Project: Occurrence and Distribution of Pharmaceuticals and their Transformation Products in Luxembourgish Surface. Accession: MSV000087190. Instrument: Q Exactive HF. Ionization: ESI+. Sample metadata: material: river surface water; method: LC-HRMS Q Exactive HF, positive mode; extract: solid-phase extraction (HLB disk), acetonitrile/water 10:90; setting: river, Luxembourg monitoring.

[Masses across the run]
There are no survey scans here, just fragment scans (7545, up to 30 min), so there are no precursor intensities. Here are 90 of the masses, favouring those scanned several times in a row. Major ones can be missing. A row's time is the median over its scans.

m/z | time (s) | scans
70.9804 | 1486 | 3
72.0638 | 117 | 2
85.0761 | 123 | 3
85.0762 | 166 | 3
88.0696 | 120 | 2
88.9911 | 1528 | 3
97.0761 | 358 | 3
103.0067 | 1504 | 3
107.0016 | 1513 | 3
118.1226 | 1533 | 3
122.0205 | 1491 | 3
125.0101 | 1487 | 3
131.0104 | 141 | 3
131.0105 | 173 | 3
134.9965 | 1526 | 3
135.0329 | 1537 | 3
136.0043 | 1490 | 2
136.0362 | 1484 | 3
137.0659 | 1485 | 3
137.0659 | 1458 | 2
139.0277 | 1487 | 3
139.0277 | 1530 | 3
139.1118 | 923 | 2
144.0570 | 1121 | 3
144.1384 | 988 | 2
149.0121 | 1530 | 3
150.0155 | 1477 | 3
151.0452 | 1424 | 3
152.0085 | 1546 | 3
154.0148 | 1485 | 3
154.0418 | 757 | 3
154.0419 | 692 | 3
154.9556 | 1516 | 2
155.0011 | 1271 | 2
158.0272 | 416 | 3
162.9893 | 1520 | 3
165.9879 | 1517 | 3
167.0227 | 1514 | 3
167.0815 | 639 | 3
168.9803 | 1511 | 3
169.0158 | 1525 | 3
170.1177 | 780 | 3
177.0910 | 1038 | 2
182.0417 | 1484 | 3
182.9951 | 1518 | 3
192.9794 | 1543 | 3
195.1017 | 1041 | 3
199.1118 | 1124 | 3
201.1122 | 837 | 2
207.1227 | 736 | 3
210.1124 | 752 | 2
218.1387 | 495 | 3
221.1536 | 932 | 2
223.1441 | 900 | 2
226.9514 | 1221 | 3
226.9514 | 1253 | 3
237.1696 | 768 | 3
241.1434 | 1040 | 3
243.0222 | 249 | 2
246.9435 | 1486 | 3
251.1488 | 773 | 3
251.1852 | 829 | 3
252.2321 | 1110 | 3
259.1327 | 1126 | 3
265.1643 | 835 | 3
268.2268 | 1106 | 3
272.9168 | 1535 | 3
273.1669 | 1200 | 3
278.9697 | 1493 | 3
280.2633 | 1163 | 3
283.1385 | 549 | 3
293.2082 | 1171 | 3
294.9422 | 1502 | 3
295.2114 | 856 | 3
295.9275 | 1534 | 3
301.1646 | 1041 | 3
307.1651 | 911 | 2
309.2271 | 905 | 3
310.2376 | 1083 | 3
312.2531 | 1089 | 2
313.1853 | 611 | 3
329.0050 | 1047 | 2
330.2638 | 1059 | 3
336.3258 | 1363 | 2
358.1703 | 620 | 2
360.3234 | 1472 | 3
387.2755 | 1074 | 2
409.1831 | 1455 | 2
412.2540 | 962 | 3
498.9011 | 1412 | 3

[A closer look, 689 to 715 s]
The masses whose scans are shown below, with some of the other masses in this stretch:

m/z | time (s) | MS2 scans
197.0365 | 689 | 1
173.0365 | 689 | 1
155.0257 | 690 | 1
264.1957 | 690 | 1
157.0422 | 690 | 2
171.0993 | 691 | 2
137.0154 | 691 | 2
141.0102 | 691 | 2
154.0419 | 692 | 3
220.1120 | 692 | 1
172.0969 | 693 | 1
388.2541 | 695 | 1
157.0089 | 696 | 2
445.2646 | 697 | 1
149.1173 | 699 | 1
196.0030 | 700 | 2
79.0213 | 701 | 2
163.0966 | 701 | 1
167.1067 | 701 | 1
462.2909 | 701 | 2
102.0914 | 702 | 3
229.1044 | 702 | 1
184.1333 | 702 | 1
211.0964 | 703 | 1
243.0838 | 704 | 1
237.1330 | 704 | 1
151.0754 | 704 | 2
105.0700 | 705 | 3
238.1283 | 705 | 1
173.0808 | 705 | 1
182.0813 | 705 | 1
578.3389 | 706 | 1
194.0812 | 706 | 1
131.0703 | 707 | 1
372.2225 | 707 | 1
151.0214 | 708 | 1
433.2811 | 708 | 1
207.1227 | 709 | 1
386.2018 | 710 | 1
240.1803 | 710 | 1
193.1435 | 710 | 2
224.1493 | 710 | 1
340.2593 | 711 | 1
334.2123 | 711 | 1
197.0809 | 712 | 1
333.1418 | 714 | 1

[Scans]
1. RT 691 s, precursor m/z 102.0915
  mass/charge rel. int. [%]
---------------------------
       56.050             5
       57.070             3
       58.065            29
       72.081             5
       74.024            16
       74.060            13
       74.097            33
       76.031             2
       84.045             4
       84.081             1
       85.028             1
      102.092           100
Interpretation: Ion formula C5H12NO+; adduct and structure open. (p = 1.00).
Peaks:
102.092 precursor
84.081 C5H10N+ (H2O lost)
74.097 C4H12N+ (CO lost)
74.060 C3H8NO+ (C2H4 lost)
72.081 C4H10N+ (CH2O lost)
58.065 C3H8N+ (C2H4O lost)
57.070 C4H9+ (CH3NO lost)
56.050 C3H6N+ (C2H6O lost)

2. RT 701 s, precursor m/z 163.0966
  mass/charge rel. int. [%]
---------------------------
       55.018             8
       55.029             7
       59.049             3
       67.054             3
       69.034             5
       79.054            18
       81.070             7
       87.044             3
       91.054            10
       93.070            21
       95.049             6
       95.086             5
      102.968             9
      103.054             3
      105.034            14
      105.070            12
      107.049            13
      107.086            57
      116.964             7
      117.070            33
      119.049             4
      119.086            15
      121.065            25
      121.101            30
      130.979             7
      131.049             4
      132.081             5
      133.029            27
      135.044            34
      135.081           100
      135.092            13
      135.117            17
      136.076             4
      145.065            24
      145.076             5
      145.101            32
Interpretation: Best ion formula, uncertain: C7H15O4+. The call may need more than this one scan.

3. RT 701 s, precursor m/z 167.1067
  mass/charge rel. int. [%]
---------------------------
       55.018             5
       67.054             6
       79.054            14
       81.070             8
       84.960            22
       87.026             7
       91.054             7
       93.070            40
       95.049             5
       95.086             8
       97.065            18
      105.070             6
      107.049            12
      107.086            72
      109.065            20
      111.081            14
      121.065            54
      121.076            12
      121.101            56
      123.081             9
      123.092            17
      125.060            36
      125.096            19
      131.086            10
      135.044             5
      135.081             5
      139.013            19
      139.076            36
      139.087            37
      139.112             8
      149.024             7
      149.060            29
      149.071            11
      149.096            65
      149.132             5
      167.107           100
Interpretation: C10H15O2+; most likely C10H14O2 as [M+H]+. No structure assigned. (p = 0.77).
Peaks:
167.107 precursor
149.096 C10H13O+ (H2O lost)
139.112 C9H15O+ (CO lost)
139.076 C8H11O2+ (C2H4 lost)
135.081 C9H11O+ (CH4O lost)
131.086 C10H11+ (2 H2O lost)
125.096 C8H13O+ (C2H2O lost)
125.060 C7H9O2+ (C3H6 lost)
123.081 C8H11O+ (C2H4O lost)
121.101 C9H13+ (CH2O2 lost)
121.065 C8H9O+ (C2H6O lost)
111.081 C7H11O+ (C3H4O lost)
109.065 C7H9O+ (C3H6O lost)
107.086 C8H11+ (C2H4O2 lost)
107.049 C7H7O+ (C3H8O lost)
105.070 C8H9+ (C2H6O2 lost)
97.065 C6H9O+ (C4H6O lost)
95.086 C7H11+ (C3H4O2 lost)
95.049 C6H7O+ (C4H8O lost)
93.070 C7H9+ (C3H6O2 lost)
91.054 C7H7+ (C3H8O2 lost)
81.070 C6H9+ (C4H6O2 lost)
79.054 C6H7+ (C4H8O2 lost)
67.054 C5H7+
55.018 C3H3O+

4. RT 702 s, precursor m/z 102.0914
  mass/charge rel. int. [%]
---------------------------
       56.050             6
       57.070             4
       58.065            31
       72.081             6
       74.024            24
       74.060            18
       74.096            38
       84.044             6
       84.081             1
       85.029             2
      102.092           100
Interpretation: Ion formula C5H12NO+; adduct and structure open. (p = 1.00).
Peaks:
102.092 precursor
74.096 C4H12N+ (CO lost)
74.060 C3H8NO+ (C2H4 lost)
72.081 C4H10N+ (CH2O lost)
58.065 C3H8N+ (C2H4O lost)
57.070 C4H9+ (CH3NO lost)
56.050 C3H6N+ (C2H6O lost)

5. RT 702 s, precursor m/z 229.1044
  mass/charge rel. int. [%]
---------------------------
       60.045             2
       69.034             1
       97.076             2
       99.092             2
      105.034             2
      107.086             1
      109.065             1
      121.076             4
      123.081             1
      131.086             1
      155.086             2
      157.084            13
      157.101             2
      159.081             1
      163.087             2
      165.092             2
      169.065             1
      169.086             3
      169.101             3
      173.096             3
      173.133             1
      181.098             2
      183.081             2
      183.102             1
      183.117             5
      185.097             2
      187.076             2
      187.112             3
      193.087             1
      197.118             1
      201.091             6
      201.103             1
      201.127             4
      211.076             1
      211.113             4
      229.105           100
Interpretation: C9H18NaO5+; most likely C9H18O5 as [M+Na]+. No structure assigned.

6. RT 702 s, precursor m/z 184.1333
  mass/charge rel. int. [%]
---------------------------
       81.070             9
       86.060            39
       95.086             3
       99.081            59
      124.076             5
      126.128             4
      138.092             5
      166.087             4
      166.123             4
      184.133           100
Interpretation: Ion formula C10H18NO2+; adduct and structure open. (p = 1.00).
Peaks:
184.133 precursor
166.123 C10H16NO+ (H2O lost)
138.092 C8H12NO+ (C2H6O lost)
126.128 C8H16N+ (C2H2O2 lost)
124.076 C7H10NO+ (C3H8O lost)
99.081 C6H11O+ (C4H7NO lost)
95.086 C7H11+ (C3H7NO2 lost)
86.060 C4H8NO+ (C6H10O lost)
81.070 C6H9+

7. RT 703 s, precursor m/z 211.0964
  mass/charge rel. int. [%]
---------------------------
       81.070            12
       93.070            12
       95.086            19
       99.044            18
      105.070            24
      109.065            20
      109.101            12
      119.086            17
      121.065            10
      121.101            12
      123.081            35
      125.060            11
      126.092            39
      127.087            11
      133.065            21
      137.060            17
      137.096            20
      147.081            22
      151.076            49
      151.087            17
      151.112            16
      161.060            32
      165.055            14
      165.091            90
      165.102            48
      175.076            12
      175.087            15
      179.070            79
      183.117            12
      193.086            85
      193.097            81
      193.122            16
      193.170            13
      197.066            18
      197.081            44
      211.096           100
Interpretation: C11H15O4+; most likely C11H14O4 as [M+H]+. No structure assigned. (p = 0.82).
Peaks:
211.096 precursor
197.081 C10H13O4+ (CH2 lost)
193.086 C11H13O3+ (H2O lost)
179.070 C10H11O3+ (CH4O lost)
175.076 C11H11O2+ (2 H2O lost)
165.091 C10H13O2+ (CH2O2 lost)
165.055 C9H9O3+ (C2H6O lost)
161.060 C10H9O2+
151.076 C9H11O2+ (C2H4O2 lost)
147.081 C10H11O+ (CH2O2 + H2O lost)
137.096 C9H13O+ (C2H2O3 lost)
137.060 C8H9O2+ (C3H6O2 lost)
133.065 C9H9O+ (C2H6O3 lost)
125.060 C7H9O2+ (C4H6O2 lost)
123.081 C8H11O+ (C3H4O3 lost)
121.101 C9H13+ (C2H2O4 lost)
121.065 C8H9O+ (C3H6O3 lost)
119.086 C9H11+ (C2H4O4 lost)
109.101 C8H13+
109.065 C7H9O+
105.070 C8H9+
99.044 C5H7O2+
95.086 C7H11+
93.070 C7H9+
81.070 C6H9+

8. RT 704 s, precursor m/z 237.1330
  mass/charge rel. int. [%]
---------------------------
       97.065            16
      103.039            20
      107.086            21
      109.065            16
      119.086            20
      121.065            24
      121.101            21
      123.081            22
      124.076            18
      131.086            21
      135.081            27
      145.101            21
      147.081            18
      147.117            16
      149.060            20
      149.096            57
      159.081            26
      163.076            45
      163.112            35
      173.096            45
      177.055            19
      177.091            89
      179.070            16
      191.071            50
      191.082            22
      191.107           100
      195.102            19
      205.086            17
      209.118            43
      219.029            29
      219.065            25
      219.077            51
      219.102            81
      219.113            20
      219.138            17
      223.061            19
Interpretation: Fragments with one fitting formula: 149.096 C10H13O+, 147.117 C11H15+, 135.081 C9H11O+, 124.076 C7H10NO+, 109.065 C7H9O+, 103.039 C4H7O3+, 97.065 C6H9O+.

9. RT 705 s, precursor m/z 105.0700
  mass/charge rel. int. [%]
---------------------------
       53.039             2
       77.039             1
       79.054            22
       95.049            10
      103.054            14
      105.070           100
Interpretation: Ion formula C8H9+; adduct and structure open.

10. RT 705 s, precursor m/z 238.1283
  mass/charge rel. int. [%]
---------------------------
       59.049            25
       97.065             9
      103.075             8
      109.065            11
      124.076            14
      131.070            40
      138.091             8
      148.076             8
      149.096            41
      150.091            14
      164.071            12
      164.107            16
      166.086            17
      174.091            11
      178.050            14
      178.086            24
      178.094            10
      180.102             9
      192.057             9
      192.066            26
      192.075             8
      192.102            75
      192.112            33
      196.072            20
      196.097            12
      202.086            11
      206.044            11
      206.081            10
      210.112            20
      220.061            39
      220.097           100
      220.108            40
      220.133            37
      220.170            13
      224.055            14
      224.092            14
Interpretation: Fragments with one fitting formula: 59.049 C3H7O+.

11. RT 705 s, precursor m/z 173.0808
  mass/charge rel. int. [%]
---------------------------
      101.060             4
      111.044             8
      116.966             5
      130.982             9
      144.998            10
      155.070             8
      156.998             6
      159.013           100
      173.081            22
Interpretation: Ion formula C8H13O4+; adduct and structure open. May be an in-source fragment. Some main peaks are unassigned, so the spectrum may be mixed.

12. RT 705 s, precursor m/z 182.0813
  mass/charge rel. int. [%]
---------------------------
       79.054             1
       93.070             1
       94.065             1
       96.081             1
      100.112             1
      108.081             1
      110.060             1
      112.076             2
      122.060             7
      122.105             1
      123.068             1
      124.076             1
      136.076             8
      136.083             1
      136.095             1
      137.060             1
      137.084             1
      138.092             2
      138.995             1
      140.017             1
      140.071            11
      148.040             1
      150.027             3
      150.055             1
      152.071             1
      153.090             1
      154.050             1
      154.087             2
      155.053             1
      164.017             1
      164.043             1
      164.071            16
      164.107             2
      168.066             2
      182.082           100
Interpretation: Ion formula C9H12NO3+; adduct and structure open. (p = 1.00).
Peaks:
182.082 precursor
168.066 C8H10NO3+ (CH2 lost)
164.071 C9H10NO2+ (H2O lost)
154.087 C8H12NO2+ (CO lost)
154.050 C7H8NO3+ (C2H4 lost)
150.055 C8H8NO2+ (CH4O lost)
148.040 C8H6NO2+
140.071 C7H10NO2+ (C2H2O lost)
138.092 C8H12NO+ (CO2 lost)
136.076 C8H10NO+ (CH2O2 lost)
122.060 C7H8NO+ (C2H4O2 lost)
112.076 C6H10NO+ (C3H2O2 lost)
110.060 C6H8NO+ (C3H4O2 lost)
108.081 C7H10N+ (C2H2O3 lost)
96.081 C6H10N+ (C3H2O3 lost)
94.065 C6H8N+ (C3H4O3 lost)

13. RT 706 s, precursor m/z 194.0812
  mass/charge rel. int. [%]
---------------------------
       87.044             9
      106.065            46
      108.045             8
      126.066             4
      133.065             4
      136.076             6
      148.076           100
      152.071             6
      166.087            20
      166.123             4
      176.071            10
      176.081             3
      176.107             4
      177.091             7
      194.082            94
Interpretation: [M+H]+ of C10H11NO3, probably actarit, CC(=O)Nc1ccc(CC(=O)O)cc1. (p = 0.80). Likely class: Benzene and substituted derivatives.
Possible structures for C10H11NO3 [M+H]+ (probability):
actarit, CC(=O)Nc1ccc(CC(=O)O)cc1 (0.80)
not listed (0.20)
Peaks:
194.082 precursor
176.071 C10H10NO2+ (H2O lost)
166.087 C9H12NO2+ (CO lost)
152.071 C8H10NO2+ (C2H2O lost)
148.076 C9H10NO+ (CH2O2 lost)
136.076 C8H10NO+ from *c1ccc(NC(C)=O)cc1
133.065 C9H9O+ (CH3NO2 lost)
108.045 C6H6NO+ (C4H6O2 lost)
106.065 C7H8N+ (C3H4O3 lost)
87.044 C4H7O2+

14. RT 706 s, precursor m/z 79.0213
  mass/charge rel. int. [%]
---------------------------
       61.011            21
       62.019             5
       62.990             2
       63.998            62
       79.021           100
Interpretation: Dimethyl sulfoxide, C[S+](C)[O-]; C2H6OS, [M+H]+. No standard was run. (p = 0.90).
Possible structures for C2H6OS [M+H]+ (probability):
Dimethyl sulfoxide, C[S+](C)[O-] (0.90)
not listed (0.10)
Peaks:
79.021 precursor
61.011 C2H5S+ (H2O lost)

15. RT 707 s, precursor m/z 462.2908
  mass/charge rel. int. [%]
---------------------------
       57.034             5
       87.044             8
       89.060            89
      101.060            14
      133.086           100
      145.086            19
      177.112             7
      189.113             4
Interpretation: C19H44NO11+; most likely C19H40O11 as [M+NH4]+. No structure assigned. (p = 0.99). Likely class: Glycerolipids.
Possible structures for C19H40O11 [M+NH4]+ (probability):
OCCOCCOCCOCCOCC(O)COCCOCCOCCOCCO (in silico) (0.06)
OCCOCCOCCOCCOCCOCC(O)COCCOCCOCCO (in silico) (0.05)
not listed (0.89)
Peaks:
189.113 C9H17O4+
177.112 C8H17O4+
145.086 C7H13O3+
133.086 C6H13O3+
101.060 C5H9O2+
89.060 C4H9O2+
87.044 C4H7O2+
57.034 C3H5O+

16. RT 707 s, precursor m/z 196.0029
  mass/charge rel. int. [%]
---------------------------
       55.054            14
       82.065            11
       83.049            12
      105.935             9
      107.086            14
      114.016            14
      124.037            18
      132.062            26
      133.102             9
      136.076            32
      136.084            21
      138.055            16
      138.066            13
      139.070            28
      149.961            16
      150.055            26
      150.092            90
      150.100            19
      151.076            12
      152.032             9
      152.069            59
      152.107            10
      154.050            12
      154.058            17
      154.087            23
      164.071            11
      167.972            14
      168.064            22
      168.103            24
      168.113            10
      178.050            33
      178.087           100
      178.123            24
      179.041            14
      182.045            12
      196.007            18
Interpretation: Likely iron adduct ion: FeC4H12O5+. A better scan would help confirm this. (p = 0.95)

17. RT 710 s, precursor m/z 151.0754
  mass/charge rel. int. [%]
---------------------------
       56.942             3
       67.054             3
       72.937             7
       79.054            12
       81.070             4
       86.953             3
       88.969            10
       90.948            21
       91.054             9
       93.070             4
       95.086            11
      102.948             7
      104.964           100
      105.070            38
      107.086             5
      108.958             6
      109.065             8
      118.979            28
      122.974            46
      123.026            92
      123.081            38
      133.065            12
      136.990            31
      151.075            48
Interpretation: Best ion formula, uncertain: C9H11O2+.

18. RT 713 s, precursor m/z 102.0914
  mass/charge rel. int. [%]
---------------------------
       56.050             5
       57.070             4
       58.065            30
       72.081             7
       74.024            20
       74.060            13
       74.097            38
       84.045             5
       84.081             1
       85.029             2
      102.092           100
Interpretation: Ion formula C5H12NO+; adduct and structure open. (p = 1.00).
Peaks:
102.092 precursor
74.097 C4H12N+ (CO lost)
74.060 C3H8NO+ (C2H4 lost)
72.081 C4H10N+ (CH2O lost)
58.065 C3H8N+ (C2H4O lost)
57.070 C4H9+ (CH3NO lost)
56.050 C3H6N+ (C2H6O lost)

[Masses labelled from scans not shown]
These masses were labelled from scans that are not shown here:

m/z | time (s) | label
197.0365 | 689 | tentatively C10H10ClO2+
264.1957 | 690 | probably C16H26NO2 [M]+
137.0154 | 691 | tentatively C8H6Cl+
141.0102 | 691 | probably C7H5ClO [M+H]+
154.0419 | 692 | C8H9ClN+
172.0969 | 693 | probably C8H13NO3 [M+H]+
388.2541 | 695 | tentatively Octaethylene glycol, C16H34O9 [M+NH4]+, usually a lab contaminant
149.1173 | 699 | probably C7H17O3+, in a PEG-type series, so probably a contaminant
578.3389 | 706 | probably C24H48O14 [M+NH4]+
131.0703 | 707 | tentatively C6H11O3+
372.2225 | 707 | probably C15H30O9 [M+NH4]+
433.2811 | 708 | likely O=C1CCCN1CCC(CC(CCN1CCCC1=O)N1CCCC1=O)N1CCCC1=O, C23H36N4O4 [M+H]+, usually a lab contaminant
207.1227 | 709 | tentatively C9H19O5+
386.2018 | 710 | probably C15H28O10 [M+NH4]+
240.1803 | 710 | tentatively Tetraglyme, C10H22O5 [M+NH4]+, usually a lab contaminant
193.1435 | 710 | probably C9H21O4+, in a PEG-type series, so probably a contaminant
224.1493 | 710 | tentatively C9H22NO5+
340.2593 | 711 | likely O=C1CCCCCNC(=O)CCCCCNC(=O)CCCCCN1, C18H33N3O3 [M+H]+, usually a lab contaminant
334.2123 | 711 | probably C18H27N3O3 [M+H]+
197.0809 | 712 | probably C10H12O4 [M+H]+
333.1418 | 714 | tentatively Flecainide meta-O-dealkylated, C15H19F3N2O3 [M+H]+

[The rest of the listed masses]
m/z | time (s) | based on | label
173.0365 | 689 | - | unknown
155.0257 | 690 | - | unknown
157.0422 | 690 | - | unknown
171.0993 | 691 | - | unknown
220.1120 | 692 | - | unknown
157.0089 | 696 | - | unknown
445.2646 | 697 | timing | probably [M+H]+ of the molecule that gives 462.2909 (C19H40O11), in a PEG-type series, so probably a contaminant
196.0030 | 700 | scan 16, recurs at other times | probably an iron adduct ion (perhaps background, or a peak's tail)
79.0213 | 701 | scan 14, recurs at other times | Dimethyl sulfoxide, C2H6OS [M+H]+, usually a lab contaminant (perhaps background, or a peak's tail)
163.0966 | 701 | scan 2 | tentatively C7H15O4+
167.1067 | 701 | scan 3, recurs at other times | probably C10H14O2 [M+H]+ (perhaps background, or a peak's tail)
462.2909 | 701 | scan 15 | probably C19H40O11 [M+NH4]+, in a PEG-type series, so probably a contaminant
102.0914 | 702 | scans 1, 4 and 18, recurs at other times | C5H12NO+ (perhaps background, or a peak's tail)
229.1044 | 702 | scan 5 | probably C9H18O5 [M+Na]+
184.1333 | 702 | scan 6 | C10H18NO2+
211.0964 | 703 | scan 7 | probably C11H14O4 [M+H]+
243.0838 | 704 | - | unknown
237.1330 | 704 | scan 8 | unknown
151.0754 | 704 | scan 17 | tentatively C9H11O2+
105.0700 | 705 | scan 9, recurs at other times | probably C8H9+ (perhaps background, or a peak's tail)
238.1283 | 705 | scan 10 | unknown
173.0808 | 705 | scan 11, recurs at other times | probably C8H13O4+ (the spectrum may be mixed) (perhaps background, or a peak's tail)
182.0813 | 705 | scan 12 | C9H12NO3+
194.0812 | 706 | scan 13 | likely actarit, C10H11NO3 [M+H]+
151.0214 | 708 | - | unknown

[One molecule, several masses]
- At 701 s, 2 masses probably come from one molecule, C19H40O11, in a PEG-type series, so probably a contaminant: 462.2909 [M+NH4]+ and 445.2646 [M+H]+.